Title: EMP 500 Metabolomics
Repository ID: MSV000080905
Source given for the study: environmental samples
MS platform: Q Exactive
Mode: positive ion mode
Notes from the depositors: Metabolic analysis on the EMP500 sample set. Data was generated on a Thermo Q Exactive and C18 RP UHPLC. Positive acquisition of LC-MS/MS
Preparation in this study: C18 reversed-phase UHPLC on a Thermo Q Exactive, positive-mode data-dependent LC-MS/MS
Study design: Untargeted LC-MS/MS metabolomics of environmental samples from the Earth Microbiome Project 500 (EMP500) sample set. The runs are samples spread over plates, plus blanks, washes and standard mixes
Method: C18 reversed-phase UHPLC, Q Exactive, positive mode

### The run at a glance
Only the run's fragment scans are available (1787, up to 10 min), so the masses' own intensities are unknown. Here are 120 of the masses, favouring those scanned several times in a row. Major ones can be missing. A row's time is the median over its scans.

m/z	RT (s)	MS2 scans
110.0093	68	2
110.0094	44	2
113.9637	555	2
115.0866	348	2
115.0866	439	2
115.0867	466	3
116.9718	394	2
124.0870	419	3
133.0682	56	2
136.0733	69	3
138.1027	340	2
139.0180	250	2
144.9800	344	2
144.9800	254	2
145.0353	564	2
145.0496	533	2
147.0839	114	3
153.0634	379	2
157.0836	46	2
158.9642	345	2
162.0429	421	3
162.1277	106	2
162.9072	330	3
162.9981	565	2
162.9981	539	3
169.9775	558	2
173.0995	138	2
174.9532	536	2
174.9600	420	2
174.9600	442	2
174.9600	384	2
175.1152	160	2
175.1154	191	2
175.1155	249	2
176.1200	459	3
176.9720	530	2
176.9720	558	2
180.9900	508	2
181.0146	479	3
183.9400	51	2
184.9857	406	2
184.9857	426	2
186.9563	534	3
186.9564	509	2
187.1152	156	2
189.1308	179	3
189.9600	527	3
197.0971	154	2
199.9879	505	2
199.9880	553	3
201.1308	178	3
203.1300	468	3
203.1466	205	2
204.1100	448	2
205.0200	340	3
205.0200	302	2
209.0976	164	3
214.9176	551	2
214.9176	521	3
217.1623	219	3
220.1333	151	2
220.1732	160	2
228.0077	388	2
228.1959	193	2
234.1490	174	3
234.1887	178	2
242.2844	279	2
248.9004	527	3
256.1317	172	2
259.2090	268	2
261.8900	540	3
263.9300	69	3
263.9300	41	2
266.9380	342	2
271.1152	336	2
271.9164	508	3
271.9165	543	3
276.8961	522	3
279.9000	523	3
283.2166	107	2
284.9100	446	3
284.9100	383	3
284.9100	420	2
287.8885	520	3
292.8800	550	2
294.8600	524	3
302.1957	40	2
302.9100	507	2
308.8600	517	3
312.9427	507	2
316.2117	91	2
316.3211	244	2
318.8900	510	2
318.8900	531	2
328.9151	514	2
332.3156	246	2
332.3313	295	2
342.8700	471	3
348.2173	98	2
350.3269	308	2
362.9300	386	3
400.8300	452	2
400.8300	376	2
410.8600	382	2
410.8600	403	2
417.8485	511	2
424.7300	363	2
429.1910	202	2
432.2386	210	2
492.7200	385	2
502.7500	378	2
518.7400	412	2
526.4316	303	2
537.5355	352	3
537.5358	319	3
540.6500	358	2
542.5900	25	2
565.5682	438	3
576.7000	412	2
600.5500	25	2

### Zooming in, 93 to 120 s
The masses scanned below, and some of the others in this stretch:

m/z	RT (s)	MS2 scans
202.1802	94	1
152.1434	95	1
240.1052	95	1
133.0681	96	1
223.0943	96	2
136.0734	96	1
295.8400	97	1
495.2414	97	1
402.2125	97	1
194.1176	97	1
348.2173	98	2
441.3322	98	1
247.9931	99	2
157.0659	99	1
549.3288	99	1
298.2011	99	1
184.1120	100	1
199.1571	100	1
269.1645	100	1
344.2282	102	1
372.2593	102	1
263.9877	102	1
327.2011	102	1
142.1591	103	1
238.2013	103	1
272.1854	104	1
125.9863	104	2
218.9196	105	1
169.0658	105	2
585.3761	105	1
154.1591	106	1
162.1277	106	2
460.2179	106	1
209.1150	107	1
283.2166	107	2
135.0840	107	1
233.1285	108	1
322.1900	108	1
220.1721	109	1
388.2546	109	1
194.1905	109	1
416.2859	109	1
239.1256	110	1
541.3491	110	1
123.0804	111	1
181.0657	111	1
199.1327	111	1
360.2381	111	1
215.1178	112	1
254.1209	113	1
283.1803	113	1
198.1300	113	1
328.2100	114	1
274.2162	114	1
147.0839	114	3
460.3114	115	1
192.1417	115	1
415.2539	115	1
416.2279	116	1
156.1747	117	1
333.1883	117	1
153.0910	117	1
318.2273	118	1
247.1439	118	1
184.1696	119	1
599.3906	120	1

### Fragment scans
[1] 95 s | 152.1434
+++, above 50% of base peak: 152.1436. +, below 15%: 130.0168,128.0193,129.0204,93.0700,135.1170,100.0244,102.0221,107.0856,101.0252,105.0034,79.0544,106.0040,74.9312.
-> C10H18N+; most likely C10H17N as [M+H]+. No structure assigned.

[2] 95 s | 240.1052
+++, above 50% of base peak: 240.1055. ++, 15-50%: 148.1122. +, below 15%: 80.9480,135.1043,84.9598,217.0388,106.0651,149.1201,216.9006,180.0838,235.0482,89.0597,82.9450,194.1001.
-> Neutral losses: CH2O2 to 194.1001, C2H4O2 to 180.0838. Small ions: 148.1122 C10H14N+, 106.0651 C7H8N+, 89.0597 C4H9O2+.

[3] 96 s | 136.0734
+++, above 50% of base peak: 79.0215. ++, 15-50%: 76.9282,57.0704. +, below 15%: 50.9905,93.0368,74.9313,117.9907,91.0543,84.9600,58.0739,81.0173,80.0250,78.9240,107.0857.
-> Composition C6H11NNaO+; not identified further. Another ion of the same compound would help confirm this. Much of the strong signal is not assigned to this ion.

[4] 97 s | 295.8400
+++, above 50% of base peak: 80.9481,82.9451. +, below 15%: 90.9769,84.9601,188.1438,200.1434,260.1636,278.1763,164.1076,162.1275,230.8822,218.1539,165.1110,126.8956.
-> Reads as inorganic or metal-containing ion.

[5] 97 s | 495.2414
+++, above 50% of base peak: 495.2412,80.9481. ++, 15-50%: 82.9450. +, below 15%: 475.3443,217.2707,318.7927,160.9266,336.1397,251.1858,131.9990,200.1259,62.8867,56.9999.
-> Ion formula probably C20H40NaO12+. Another ion of the same compound would help confirm this. Much of the strong signal is not assigned to this ion.

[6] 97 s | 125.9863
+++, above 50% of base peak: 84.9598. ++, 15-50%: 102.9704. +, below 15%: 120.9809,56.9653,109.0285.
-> Likely calcium adduct ion: CaC3H4NO2+.

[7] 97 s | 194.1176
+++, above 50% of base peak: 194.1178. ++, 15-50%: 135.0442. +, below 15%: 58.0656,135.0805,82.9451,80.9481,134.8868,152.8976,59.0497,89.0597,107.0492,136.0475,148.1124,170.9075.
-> C11H16NO2+; most likely C11H16NO2 as [M]+. No structure assigned.
Annotated peaks: 58.0656 = C3H8N+ (C8H8O2 lost); 59.0497 = C3H7O+ (C8H9NO lost); 107.0492 = C7H7O+ (C4H9NO lost); 135.0442 = C8H7O2+ (C3H9N lost); 135.0805 = C9H11O+ (C2H5NO lost); 194.1178 = C11H16NO2+ (precursor)
Possible structures for C11H16NO2 [M]+ (probability): (4-carboxyphenyl)methyl-trimethylazanium, C[N+](C)(C)Cc1ccc(C(=O)O)cc1 (56%); (3-carboxyphenyl)methyl-trimethylazanium, C[N+](C)(C)Cc1cccc(C(=O)O)c1 (6%); not listed (38%)

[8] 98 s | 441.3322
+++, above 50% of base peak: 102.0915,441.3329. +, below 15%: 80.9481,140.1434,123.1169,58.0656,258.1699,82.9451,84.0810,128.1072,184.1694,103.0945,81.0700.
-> C24H45N2O5+; most likely C24H44N2O5 as [M+H]+. No structure assigned.
Annotated peaks: 58.0656 = C3H8N+; 102.0915 = C5H12NO+; 123.1169 = C9H15+; 140.1434 = C9H18N+; 258.1699 = C13H24NO4+ (C11H21NO lost); 441.3329 = C24H45N2O5+ (precursor)

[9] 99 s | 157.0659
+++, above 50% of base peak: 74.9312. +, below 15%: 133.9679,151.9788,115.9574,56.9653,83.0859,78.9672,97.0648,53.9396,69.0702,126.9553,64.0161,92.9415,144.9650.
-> Composition C6H14NaOS+; not identified further. Another ion of the same compound would help confirm this. Much of the strong signal is not assigned to this ion.

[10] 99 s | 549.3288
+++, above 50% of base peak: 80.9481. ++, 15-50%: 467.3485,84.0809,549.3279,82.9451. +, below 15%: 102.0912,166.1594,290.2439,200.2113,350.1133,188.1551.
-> Small ions: 166.1594 C11H20N+, 84.0809 C5H10N+. Possible markers: 84.0809 (lysine or pipecolate immonium).

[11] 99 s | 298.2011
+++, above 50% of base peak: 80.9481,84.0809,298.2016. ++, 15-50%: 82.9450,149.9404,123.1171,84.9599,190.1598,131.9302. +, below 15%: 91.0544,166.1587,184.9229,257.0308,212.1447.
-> Composition C16H28NO4+; not identified further. Another ion of the same compound would help confirm this. Much of the strong signal is not assigned to this ion.

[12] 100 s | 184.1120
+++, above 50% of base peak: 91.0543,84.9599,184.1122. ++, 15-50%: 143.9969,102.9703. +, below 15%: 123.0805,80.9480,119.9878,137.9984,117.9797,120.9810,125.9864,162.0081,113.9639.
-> Ion formula probably C13H14N+.

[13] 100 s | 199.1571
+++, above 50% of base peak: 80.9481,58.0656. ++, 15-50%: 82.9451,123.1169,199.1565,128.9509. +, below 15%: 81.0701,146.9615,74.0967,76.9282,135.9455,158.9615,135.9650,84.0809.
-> Small ions: 123.1169 C9H15+, 74.0967 C4H12N+, 58.0656 C3H8N+.

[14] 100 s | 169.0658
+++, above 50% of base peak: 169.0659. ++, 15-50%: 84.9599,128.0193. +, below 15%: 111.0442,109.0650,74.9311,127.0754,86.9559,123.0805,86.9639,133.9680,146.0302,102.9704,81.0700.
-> Ion formula probably C7H14NaOS+. Another ion of the same compound would help confirm this.

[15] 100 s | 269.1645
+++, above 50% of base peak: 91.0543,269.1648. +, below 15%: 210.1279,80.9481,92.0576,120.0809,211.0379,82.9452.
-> Composition C17H21N2O+; not identified further.
Annotated peaks: 91.0543 = C7H7+ (C10H14N2O lost); 210.1279 = C15H16N+ (C2H5NO lost); 269.1648 = C17H21N2O+ (precursor)

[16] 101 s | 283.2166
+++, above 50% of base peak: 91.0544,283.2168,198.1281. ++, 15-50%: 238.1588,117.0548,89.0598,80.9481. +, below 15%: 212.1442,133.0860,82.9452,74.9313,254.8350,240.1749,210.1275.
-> Composition C19H27N2+; not identified further.
Annotated peaks: 91.0544 = C7H7+ (C12H20N2 lost); 198.1281 = C14H16N+ (C5H11N lost); 210.1275 = C15H16N+ (C4H11N lost); 212.1442 = C15H18N+ (C4H9N lost); 238.1588 = C17H20N+ (C2H7N lost); 240.1749 = C17H22N+ (C2H5N lost); 283.2168 = C19H27N2+ (precursor)

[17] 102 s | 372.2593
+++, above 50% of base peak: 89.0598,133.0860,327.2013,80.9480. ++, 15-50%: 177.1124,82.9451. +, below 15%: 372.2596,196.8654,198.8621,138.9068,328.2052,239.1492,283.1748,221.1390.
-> C16H38NO8+; most likely C16H34O8 as [M+NH4]+. No structure assigned. Class: Organooxygen compounds.
Annotated peaks: 89.0598 = C4H9O2+; 133.0860 = C6H13O3+; 177.1124 = C8H17O4+; 239.1492 = C10H23O6+ (C6H15NO2 lost); 283.1748 = C12H27O7+ (C4H11NO lost); 327.2013 = C14H31O8+ (C2H7N lost); 372.2596 = C16H38NO8+ (precursor)

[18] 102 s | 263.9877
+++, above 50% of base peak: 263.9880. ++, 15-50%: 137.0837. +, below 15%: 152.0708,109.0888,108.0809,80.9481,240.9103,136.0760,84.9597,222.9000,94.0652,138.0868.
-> Unassigned.

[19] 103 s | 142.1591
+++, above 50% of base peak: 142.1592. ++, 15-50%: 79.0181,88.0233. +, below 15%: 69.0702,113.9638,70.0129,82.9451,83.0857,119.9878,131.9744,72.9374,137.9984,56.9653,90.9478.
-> Composition C9H20N+; not identified further.

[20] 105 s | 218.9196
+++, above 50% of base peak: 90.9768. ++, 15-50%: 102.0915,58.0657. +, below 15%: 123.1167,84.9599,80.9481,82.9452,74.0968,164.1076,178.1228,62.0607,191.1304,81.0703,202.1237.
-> No confident match or formula.

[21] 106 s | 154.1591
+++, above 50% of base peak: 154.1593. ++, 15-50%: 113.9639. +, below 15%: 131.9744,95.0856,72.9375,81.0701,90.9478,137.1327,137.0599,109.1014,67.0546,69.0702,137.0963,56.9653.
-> Ion formula probably C10H20N+.

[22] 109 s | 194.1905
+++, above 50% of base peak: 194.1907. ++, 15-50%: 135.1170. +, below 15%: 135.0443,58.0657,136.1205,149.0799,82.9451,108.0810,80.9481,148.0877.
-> Composition C13H24N+; not identified further.
Annotated peaks: 58.0657 = C3H8N+ (C10H16 lost); 135.1170 = C10H15+ (C3H9N lost); 194.1907 = C13H24N+ (precursor)

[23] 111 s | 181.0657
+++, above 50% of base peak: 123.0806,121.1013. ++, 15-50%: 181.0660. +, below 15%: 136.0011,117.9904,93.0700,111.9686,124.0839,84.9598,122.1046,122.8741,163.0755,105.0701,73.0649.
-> Composition C8H14NaOS+; not identified further. Another ion of the same compound would help confirm this.
Annotated peaks: 93.0700 = C7H9+; 123.0806 = C8H11O+; 181.0660 = C8H14NaOS+ (precursor)

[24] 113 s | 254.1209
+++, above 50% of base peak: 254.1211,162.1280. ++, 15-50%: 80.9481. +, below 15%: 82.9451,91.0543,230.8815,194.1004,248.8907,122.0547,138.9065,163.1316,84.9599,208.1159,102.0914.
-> Small ions: 162.1280 C11H16N+, 91.0543 C7H7+.

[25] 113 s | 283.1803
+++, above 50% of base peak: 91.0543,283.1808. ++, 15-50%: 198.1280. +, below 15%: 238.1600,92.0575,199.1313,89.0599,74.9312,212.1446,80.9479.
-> Composition C18H23N2O+; not identified further.
Annotated peaks: 91.0543 = C7H7+ (C11H16N2O lost); 198.1280 = C14H16N+ (C4H7NO lost); 283.1808 = C18H23N2O+ (precursor)

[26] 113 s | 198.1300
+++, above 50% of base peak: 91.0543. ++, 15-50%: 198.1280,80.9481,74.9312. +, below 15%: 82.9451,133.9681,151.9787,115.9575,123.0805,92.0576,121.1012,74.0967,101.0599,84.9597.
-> Composition C14H16N+; not identified further.
Annotated peaks: 91.0543 = C7H7+ (C7H9N lost); 198.1280 = C14H16N+ (precursor)

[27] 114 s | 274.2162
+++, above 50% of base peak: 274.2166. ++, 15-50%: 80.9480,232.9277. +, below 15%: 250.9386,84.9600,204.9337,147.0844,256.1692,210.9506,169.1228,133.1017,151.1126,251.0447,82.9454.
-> Small ions: 151.1126 C10H15O+, 133.1017 C10H13+.

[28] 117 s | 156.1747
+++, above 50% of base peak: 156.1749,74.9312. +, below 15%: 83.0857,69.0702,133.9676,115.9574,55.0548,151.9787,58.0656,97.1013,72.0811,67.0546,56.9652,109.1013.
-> Composition C10H22N+; not identified further.

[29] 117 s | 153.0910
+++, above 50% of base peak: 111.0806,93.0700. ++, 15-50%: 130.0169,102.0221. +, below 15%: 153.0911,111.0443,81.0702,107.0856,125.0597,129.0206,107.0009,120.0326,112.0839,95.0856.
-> Composition C9H13O2+; not identified further. A better scan would help confirm this.
Annotated peaks: 81.0702 = C6H9+ (C3H4O2 lost); 93.0700 = C7H9+ (C2H4O2 lost); 95.0856 = C7H11+ (C2H2O2 lost); 107.0856 = C8H11+ (CH2O2 lost); 111.0443 = C6H7O2+ (C3H6 lost); 111.0806 = C7H11O+ (C2H2O lost); 125.0597 = C7H9O2+ (C2H4 lost); 153.0911 = C9H13O2+ (precursor)

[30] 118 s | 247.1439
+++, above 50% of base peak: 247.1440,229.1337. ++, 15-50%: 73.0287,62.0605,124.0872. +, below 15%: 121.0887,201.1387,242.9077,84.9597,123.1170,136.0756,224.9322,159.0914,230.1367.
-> Composition C14H19N2O2+; not identified further.
Annotated peaks: 62.0605 = C2H8NO+ (C12H11NO lost); 73.0287 = C3H5O2+ (C11H14N2 lost); 121.0887 = C8H11N+•; 123.1170 = C9H15+ (C5H4N2O2 lost); 136.0756 = C8H10NO+ (C6H9NO lost); 159.0914 = C10H11N2+ (C4H8O2 lost); 201.1387 = C13H17N2+ (CH2O2 lost); 229.1337 = C14H17N2O+ (H2O lost); 247.1440 = C14H19N2O2+ (precursor)

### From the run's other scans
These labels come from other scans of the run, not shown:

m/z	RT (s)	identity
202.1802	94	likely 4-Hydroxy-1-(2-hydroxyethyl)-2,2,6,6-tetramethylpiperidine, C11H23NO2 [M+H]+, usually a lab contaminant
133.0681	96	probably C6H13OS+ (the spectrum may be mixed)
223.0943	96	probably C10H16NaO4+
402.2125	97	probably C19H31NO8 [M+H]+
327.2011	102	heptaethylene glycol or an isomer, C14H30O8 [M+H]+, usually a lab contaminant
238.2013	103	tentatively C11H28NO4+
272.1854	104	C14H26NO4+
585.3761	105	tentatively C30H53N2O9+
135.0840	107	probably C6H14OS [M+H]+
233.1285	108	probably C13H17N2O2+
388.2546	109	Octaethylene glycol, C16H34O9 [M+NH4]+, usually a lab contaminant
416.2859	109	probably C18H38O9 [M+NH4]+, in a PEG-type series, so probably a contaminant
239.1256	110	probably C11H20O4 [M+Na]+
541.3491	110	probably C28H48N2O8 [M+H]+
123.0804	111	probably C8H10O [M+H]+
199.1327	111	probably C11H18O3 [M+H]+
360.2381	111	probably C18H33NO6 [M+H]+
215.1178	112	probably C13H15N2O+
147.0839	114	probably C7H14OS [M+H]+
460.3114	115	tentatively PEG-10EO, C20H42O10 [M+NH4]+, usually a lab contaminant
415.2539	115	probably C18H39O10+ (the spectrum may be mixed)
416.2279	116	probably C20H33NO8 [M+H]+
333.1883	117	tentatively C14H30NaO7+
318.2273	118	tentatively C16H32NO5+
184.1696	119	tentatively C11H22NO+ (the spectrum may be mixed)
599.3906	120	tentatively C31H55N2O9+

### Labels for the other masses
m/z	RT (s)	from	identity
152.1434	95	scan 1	probably C10H17N [M+H]+
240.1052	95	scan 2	unlabelled
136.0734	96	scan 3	probably C6H11NNaO+ (the spectrum may be mixed)
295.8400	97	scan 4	probably an inorganic or metal-containing ion
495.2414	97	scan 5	tentatively C20H40NaO12+ (the spectrum may be mixed)
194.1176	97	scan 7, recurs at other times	probably C11H16NO2 [M]+ (perhaps background, or a peak's tail)
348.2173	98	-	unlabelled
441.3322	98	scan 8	probably C24H44N2O5 [M+H]+
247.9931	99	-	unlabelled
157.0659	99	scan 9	probably C6H14NaOS+ (the spectrum may be mixed)
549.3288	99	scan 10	unlabelled
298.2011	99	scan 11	probably C16H28NO4+ (the spectrum may be mixed)
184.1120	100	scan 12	tentatively C13H14N+
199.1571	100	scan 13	unlabelled
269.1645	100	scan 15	C17H21N2O+
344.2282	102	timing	probably [M+NH4]+ of the molecule that gives 327.2011 (heptaethylene glycol or an isomer), usually a lab contaminant
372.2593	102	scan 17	probably C16H34O8 [M+NH4]+, in a PEG-type series, so probably a contaminant
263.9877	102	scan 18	unlabelled
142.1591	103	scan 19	probably C9H20N+
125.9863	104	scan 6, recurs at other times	probably a calcium adduct ion (perhaps background, or a peak's tail)
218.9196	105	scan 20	unlabelled
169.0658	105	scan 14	tentatively C7H14NaOS+
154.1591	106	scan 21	tentatively C10H20N+
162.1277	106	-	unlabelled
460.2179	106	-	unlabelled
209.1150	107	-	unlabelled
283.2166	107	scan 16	C19H27N2+
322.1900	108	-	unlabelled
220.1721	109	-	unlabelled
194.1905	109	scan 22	C13H24N+
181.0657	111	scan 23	probably C8H14NaOS+
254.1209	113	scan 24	unlabelled
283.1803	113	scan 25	C18H23N2O+
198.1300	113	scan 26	C14H16N+
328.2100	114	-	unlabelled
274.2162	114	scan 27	unlabelled
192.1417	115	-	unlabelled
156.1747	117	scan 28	probably C10H22N+
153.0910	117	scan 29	probably C9H13O2+
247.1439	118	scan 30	C14H19N2O2+

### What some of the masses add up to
- At 102 s, 2 masses probably come from one molecule, heptaethylene glycol or an isomer (C14H30O8), usually a lab contaminant: 327.2011 [M+H]+ and 344.2282 [M+NH4]+.